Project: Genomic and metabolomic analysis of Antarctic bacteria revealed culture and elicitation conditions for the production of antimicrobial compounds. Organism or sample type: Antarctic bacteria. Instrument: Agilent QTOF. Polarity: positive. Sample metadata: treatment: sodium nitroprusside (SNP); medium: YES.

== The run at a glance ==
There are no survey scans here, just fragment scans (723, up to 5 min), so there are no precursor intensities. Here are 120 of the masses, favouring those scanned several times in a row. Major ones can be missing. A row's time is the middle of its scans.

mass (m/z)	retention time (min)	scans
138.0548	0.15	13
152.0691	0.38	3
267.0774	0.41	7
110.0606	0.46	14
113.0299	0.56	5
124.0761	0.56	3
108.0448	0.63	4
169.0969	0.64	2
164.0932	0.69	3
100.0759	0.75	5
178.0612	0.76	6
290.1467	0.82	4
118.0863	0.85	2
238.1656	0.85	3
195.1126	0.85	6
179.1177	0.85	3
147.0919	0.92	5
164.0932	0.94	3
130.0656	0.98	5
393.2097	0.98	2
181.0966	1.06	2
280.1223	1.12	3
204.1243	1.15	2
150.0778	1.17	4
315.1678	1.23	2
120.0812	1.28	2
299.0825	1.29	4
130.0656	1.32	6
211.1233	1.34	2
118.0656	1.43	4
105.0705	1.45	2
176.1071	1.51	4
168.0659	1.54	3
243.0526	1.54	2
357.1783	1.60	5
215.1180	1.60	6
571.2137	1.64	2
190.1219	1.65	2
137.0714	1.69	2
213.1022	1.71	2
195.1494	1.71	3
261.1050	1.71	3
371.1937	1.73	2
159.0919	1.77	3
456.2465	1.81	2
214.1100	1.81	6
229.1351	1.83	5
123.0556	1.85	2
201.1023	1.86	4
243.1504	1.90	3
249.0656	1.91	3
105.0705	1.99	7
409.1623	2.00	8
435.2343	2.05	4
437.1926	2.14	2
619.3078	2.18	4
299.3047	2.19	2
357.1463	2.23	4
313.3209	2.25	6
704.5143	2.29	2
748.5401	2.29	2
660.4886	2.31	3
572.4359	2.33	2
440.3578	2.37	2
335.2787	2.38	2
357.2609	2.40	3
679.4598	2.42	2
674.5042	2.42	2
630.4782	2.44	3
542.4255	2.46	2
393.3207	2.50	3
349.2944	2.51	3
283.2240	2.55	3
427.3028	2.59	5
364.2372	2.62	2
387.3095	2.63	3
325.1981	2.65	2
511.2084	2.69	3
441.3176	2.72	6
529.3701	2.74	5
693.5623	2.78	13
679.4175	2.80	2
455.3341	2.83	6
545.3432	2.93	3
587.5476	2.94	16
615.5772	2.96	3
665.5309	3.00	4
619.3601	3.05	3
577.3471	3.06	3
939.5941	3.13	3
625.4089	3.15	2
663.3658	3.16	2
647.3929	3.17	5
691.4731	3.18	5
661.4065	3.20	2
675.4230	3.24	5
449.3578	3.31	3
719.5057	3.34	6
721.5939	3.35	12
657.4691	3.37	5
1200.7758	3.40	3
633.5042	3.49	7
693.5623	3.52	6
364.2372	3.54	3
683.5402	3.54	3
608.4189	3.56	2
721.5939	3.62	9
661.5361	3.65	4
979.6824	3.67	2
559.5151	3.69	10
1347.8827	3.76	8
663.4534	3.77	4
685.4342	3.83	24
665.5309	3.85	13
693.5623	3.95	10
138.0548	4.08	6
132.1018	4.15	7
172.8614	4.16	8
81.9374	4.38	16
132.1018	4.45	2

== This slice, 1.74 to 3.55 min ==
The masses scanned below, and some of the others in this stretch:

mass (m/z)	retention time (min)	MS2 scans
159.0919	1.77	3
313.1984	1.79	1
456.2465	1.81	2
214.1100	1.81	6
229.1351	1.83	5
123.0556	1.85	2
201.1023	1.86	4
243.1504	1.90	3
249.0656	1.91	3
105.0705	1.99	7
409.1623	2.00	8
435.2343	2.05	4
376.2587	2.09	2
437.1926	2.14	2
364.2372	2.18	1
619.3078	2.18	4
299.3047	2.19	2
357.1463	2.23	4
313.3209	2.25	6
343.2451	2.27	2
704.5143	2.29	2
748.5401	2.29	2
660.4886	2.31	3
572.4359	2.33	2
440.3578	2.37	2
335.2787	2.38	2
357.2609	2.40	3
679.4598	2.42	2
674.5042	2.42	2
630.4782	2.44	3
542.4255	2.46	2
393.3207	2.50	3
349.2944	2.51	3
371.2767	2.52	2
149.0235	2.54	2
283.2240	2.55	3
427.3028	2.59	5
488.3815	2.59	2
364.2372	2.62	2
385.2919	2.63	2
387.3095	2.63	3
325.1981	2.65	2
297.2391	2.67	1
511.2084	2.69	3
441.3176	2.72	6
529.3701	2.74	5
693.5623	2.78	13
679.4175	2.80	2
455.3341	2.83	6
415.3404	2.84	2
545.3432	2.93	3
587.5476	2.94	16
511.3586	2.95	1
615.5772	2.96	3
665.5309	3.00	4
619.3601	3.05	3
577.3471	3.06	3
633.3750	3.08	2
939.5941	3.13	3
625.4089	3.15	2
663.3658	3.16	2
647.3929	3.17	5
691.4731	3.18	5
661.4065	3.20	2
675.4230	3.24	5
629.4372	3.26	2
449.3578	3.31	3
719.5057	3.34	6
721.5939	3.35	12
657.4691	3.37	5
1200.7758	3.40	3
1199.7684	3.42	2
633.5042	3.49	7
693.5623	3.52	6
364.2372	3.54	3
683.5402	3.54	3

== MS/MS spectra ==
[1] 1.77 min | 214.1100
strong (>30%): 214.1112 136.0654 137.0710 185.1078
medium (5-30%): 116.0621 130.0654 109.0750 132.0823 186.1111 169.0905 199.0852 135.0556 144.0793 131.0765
Unknown.

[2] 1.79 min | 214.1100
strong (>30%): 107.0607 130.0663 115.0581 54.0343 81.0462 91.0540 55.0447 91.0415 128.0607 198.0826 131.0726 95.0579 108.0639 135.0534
Low-mass fragments fit 54.0343 C3H4N+.

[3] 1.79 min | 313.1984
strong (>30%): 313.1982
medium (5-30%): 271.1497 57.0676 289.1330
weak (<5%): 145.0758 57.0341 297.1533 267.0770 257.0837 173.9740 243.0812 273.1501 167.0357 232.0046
Precursor loses C3H6 to 271.1497. Low-mass fragments fit 57.0341 C3H5O+.

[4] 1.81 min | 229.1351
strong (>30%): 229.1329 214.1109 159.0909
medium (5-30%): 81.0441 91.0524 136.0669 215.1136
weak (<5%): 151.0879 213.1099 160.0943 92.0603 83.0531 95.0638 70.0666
C14H17N2O+; most likely C14H16N2O as [M+H]+. No structure assigned. This scan alone may not settle the call.
Possible structures for C14H16N2O [M+H]+ (probability): Aureusimine B, CC(C)c1ncc(Cc2ccccc2)[nH]c1=O 17%; none of these 83%
Assigned peaks: 81.0441: C4H5N2+ (loss of C10H12O); 91.0524: C7H7+ (loss of C7H10N2O); 159.0909: C10H11N2+ (loss of C4H6O); 229.1329: C14H17N2O+ (precursor)

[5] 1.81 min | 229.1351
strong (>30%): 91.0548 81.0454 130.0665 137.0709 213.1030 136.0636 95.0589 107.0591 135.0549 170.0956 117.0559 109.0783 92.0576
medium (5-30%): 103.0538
C14H17N2O+; most likely C14H16N2O as [M+H]+. No structure assigned. This scan alone may not settle the call.
Possible structures for C14H16N2O [M+H]+ (probability): Aureusimine B, CC(C)c1ncc(Cc2ccccc2)[nH]c1=O 15%; none of these 85%
Assigned peaks: 81.0454: C4H5N2+ (loss of C10H12O); 91.0548: C7H7+ (loss of C7H10N2O); 95.0589: C5H7N2+ (loss of C9H10O); 103.0538: C8H7+ (loss of C6H10N2O); 107.0591: C6H7N2+ (loss of C8H10O); 135.0549: C7H7N2O+ (loss of C7H10); 137.0709: C7H9N2O+ (loss of C7H8); 170.0956: C12H12N+ (loss of C2H5NO); 213.1030: C13H13N2O+ (loss of CH4)

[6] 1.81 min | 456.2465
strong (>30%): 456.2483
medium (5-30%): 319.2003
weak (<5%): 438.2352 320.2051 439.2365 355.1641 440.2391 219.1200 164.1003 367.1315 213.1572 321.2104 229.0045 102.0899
Precursor loses H2O to 438.2352. Ranked ion formulas (unconfirmed): C19H38NO11+, score 0.30.

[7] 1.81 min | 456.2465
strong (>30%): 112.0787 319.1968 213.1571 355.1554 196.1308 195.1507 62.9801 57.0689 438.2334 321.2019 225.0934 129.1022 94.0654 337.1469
Precursor loses H2O to 438.2334. Low-mass fragments fit 94.0654 C6H8N+, 57.0689 C4H9+.

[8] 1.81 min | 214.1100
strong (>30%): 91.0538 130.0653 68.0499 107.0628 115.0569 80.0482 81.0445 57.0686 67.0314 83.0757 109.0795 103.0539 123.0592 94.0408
Low-mass fragments fit 68.0499 C4H6N+, 57.0686 C4H9+.

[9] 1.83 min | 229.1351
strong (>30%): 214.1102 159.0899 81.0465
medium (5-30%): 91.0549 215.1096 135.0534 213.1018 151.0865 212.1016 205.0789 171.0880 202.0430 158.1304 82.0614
C14H17N2O+; most likely C14H16N2O as [M+H]+. No structure assigned. This scan alone may not settle the call.
Possible structures for C14H16N2O [M+H]+ (probability): Aureusimine B, CC(C)c1ncc(Cc2ccccc2)[nH]c1=O 15%; none of these 85%
Assigned peaks: 91.0549: C7H7+ (loss of C7H10N2O); 135.0534: C7H7N2O+ (loss of C7H10); 151.0865: C8H11N2O+ (loss of C6H6); 159.0899: C10H11N2+ (loss of C4H6O); 213.1018: C13H13N2O+ (loss of CH4)

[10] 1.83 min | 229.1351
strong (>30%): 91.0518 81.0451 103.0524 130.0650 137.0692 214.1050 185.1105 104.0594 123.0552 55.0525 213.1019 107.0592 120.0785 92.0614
Best ion formula, uncertain: C14H17N2O+. This scan alone may not settle the call.

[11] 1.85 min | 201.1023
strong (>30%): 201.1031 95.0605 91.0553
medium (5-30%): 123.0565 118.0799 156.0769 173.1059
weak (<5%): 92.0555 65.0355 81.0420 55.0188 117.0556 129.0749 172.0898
C12H13N2O+; most likely C12H12N2O as [M+H]+. No structure assigned.
Possible structures for C12H12N2O [M+H]+ (probability): 3-benzyl-5-methyl-1H-pyrazin-2-one, Cc1c[nH]c(=O)c(Cc2ccccc2)n1 23%; none of these 77%
Assigned peaks: 55.0188: C3H3O+ (loss of C9H10N2); 91.0553: C7H7+ (loss of C5H6N2O); 95.0605: C5H7N2+ (loss of C7H6O); 123.0565: C6H7N2O+ (loss of C6H6); 173.1059: C11H13N2+ (loss of CO); 201.1031: C12H13N2O+ (precursor)

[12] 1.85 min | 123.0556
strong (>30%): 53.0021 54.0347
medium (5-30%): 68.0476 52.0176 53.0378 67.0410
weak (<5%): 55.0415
Best ion formula, uncertain: C6H7N2O+.
Possible structures for C6H6N2O [M+H]+ (probability): 1,4,7-oxadiazonine, C1=COC=CN=CC=N1 12%; none of these 88%
Assigned peaks: 52.0176: C3H2N+ (loss of C3H5NO); 53.0021: C3HO+ (loss of C3H6N2); 53.0378: C4H5+ (loss of C2H2N2O); 54.0347: C3H4N+ (loss of C3H3NO); 68.0476: C4H6N+ (loss of C2HNO)

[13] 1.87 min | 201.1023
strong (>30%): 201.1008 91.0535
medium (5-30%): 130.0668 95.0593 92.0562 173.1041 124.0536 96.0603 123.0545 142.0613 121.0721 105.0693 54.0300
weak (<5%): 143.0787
Composition C12H13N2O+; not identified further. This scan alone may not settle the call.

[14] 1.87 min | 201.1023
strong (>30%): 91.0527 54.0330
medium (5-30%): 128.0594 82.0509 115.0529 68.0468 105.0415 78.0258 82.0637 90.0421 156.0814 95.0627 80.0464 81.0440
C12H13N2O+; most likely C12H12N2O as [M+H]+. No structure assigned.
Assigned peaks: 54.0330: C3H4N+ (loss of C9H9NO); 81.0440: C4H5N2+ (loss of C8H8O); 82.0637: C5H8N+ (loss of C7H5NO); 91.0527: C7H7+ (loss of C5H6N2O); 115.0529: C9H7+ (loss of C3H6N2O); 156.0814: C11H10N+ (loss of CH3NO)

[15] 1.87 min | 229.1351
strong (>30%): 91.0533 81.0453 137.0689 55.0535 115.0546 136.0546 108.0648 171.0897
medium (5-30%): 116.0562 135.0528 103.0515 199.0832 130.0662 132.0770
C14H17N2O+; most likely C14H16N2O as [M+H]+. No structure assigned. This scan alone may not settle the call.
Possible structures for C14H16N2O [M+H]+ (probability): Aureusimine B, CC(C)c1ncc(Cc2ccccc2)[nH]c1=O 14%; none of these 86%
Assigned peaks: 55.0535: C4H7+ (loss of C10H10N2O); 81.0453: C4H5N2+ (loss of C10H12O); 91.0533: C7H7+ (loss of C7H10N2O); 115.0546: C9H7+ (loss of C5H10N2O); 130.0662: C9H8N+ (loss of C5H9NO); 137.0689: C7H9N2O+ (loss of C7H8); 171.0897: C11H11N2+ (loss of C3H6O)

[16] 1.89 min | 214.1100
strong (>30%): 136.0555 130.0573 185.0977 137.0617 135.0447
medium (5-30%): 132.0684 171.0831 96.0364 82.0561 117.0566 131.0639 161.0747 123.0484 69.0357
Precursor loses C3H9NO2 to 123.0484.

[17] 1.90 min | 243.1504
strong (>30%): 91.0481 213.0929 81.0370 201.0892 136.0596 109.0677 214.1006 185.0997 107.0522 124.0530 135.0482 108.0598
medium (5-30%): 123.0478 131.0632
Best ion formula, uncertain: C15H19N2O+. This scan alone may not settle the call. Much of the strong signal is not assigned to this ion.

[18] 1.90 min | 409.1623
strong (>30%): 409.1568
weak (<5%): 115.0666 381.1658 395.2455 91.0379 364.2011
Best ion formula, uncertain: C22H26NaO6+. This scan alone may not settle the call.

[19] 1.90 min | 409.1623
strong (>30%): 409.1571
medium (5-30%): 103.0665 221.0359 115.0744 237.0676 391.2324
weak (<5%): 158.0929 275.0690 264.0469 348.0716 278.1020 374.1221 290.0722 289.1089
Best ion formula, uncertain: C22H26NaO6+. This scan alone may not settle the call.
Assigned peaks: 115.0744: C6H11O2+; 275.0690: C16H12NaO3+ (loss of C6H14O3); 289.1089: C16H17O5+ (loss of C6H9NaO); 409.1571: C22H26NaO6+ (precursor)

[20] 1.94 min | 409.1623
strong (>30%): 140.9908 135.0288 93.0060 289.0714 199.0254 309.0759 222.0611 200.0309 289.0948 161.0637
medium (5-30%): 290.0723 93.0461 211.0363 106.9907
Best ion formula, uncertain: C22H26NaO6+. This scan alone may not settle the call.

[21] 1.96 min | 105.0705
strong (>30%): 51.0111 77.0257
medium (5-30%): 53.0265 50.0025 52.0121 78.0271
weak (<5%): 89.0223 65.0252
Best ion formula, uncertain: C8H9+. Much of the strong signal is not assigned to this ion.

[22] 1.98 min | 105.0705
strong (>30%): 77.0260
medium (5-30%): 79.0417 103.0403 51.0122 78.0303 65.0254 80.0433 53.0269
Composition C8H9+; not identified further. This scan alone may not settle the call. Much of the strong signal is not assigned to this ion.

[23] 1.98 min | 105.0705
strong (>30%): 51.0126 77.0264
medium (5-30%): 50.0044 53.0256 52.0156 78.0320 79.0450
Composition C8H9+; not identified further. This scan alone may not settle the call. Much of the strong signal is not assigned to this ion.

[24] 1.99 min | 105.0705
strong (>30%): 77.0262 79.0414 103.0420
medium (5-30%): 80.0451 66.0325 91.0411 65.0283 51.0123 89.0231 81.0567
Composition C8H9+; not identified further. This scan alone may not settle the call.

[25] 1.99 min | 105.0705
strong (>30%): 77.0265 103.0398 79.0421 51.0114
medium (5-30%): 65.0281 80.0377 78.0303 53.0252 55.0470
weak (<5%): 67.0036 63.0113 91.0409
Composition C8H9+; not identified further. This scan alone may not settle the call. Much of the strong signal is not assigned to this ion.

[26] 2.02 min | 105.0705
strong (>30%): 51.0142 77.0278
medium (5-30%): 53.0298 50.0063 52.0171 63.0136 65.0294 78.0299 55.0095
Best ion formula, uncertain: C8H9+. This scan alone may not settle the call. Much of the strong signal is not assigned to this ion.

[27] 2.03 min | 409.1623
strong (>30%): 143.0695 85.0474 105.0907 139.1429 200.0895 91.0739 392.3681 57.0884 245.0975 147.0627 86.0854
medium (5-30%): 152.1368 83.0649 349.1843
Best ion formula, uncertain: C22H26NaO6+. This scan alone may not settle the call. Much of the strong signal is not assigned to this ion.

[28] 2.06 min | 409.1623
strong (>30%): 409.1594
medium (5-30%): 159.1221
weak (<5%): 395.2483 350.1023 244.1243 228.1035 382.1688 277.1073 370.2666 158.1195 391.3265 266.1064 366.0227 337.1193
Best ion formula, uncertain: C22H26NaO6+. This scan alone may not settle the call.

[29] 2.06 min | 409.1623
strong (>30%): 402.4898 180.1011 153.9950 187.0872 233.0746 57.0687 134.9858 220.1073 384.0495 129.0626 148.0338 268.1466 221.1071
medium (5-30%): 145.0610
Best ion formula, uncertain: C22H26NaO6+. This scan alone may not settle the call. Much of the strong signal is not assigned to this ion.

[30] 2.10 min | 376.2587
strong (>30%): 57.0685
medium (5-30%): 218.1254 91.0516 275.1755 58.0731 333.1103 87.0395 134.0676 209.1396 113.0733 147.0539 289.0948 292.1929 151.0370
Tentatively CC(C)(C)C(=O)Nc1cc(NC(=O)C(C)(C)C)cc(NC(=O)C(C)(C)C)c1 (C21H33N3O3, [M+H]+). This scan alone may not settle the call.
Possible structures for C21H33N3O3 [M+H]+ (probability): CC(C)(C)C(=O)Nc1cc(NC(=O)C(C)(C)C)cc(NC(=O)C(C)(C)C)c1 60%; none of these 40%
Assigned peaks: 57.0685: C4H9+; 147.0539: C8H7N2O+; 275.1755: C16H23N2O2+ (loss of C5H11NO)

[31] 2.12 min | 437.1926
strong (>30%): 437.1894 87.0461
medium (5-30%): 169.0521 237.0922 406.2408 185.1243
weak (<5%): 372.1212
Best ion formula, uncertain: C24H30NaO6+. Another ion of the same compound would help confirm this.

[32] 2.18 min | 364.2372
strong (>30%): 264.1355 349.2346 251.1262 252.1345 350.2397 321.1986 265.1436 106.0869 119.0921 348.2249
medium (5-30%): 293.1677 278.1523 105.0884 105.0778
Best ion formula, uncertain: C23H30N3O+. This scan alone may not settle the call. Much of the strong signal is not assigned to this ion.

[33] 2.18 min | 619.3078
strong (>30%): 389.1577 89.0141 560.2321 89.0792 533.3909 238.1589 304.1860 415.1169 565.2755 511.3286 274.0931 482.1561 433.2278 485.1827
Precursor loses 3 H2O to 565.2755, C3H9N to 560.2321.

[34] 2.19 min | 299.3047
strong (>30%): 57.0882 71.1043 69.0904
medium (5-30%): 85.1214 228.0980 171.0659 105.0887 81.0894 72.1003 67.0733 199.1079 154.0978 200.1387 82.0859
Composition C18H39N2O+; not identified further. This scan alone may not settle the call. Much of the strong signal is not assigned to this ion.

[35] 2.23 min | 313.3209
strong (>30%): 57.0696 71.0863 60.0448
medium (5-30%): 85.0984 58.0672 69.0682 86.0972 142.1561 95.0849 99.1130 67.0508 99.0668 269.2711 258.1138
C19H41N2O+; most likely C19H40N2O as [M+H]+. No structure assigned.
Assigned peaks: 57.0696: C4H9+; 60.0448: C2H6NO+; 69.0682: C5H9+; 71.0863: C5H11+; 86.0972: C5H12N+; 95.0849: C7H11+

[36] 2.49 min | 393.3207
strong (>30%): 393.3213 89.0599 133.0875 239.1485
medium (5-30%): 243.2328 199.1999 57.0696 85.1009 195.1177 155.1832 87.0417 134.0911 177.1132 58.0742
C21H45O6+; most likely C21H44O6 as [M+H]+. No structure assigned. Class: Organooxygen compounds.
Possible structures for C21H44O6 [M+H]+ (probability): 2-[2-[2-[2-(2-undecoxyethoxy)ethoxy]ethoxy]ethoxy]ethanol, CCCCCCCCCCCOCCOCCOCCOCCOCCO 46%; CC(C)CCCCCCCCOCCOCCOCCOCCOCCO 8%; none of these 46%
Assigned peaks: 57.0696: C4H9+; 85.1009: C6H13+; 239.1485: C10H23O6+ (loss of C11H22); 243.2328: C15H31O2+ (loss of C6H14O4); 393.3213: C21H45O6+ (precursor)

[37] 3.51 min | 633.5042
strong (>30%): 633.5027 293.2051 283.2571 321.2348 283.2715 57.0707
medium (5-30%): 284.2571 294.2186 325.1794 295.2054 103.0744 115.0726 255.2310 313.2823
Low-mass fragments fit 57.0707 C4H9+.

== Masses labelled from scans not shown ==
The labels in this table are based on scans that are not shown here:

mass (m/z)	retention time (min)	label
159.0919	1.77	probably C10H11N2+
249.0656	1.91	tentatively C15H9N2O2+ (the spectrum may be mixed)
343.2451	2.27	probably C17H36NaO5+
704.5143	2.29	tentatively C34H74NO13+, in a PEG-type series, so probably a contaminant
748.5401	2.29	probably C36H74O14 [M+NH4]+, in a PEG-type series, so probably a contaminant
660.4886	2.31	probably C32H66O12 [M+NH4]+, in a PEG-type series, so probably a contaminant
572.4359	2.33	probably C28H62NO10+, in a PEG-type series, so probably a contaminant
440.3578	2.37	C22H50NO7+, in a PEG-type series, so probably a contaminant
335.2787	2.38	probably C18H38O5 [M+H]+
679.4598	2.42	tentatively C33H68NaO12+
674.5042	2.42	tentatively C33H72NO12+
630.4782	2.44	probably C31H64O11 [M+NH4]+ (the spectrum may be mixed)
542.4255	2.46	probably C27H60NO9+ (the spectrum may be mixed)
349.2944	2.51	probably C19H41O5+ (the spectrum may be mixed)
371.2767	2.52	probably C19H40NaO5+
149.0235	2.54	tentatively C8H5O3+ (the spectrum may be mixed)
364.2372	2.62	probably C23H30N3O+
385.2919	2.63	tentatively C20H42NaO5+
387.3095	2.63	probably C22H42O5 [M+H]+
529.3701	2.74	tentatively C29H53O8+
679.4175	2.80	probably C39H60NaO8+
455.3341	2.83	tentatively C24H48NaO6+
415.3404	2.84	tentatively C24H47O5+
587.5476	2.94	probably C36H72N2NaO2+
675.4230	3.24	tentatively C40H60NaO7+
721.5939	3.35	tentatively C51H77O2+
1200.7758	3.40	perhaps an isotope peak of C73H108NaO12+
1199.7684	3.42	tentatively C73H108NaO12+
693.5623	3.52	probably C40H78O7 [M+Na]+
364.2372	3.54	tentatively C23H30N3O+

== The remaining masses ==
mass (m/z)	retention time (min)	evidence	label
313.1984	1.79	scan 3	not assigned
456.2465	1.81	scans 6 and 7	not assigned
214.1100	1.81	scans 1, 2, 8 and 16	not assigned
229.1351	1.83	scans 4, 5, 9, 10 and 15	probably C14H16N2O [M+H]+
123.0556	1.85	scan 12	tentatively C6H7N2O+
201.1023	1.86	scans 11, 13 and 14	probably C12H12N2O [M+H]+
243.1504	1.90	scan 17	tentatively C15H19N2O+ (the spectrum may be mixed)
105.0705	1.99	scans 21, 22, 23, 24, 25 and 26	tentatively C8H9+ (the spectrum may be mixed)
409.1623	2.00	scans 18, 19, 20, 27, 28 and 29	tentatively C22H26NaO6+
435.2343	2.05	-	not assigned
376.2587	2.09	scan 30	tentatively CC(C)(C)C(=O)Nc1cc(NC(=O)C(C)(C)C)cc(NC(=O)C(C)(C)C)c1, C21H33N3O3 [M+H]+, usually a lab contaminant
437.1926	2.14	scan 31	tentatively C24H30NaO6+
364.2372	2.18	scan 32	tentatively C23H30N3O+ (the spectrum may be mixed)
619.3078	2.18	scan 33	not assigned
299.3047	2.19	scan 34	probably C18H39N2O+ (the spectrum may be mixed)
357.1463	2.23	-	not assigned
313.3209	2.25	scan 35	probably C19H40N2O [M+H]+
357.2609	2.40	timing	probably [M+Na]+ of the molecule that gives 335.2787 (C18H38O5)
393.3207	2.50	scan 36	probably C21H44O6 [M+H]+
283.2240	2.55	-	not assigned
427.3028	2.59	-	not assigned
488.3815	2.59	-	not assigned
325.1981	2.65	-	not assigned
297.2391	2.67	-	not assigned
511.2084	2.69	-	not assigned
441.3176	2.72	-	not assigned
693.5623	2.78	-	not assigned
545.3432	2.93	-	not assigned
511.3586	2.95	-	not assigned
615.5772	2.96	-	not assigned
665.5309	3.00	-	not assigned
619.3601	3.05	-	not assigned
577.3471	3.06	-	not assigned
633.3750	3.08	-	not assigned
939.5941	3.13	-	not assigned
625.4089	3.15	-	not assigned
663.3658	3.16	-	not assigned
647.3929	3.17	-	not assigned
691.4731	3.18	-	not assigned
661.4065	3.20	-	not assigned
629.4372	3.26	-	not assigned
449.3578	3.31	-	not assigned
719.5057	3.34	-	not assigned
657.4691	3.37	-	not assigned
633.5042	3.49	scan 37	not assigned
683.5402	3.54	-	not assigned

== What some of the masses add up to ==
- At 2.38 min, 2 masses probably come from one molecule, C18H38O5: 335.2787 [M+H]+ and 357.2609 [M+Na]+.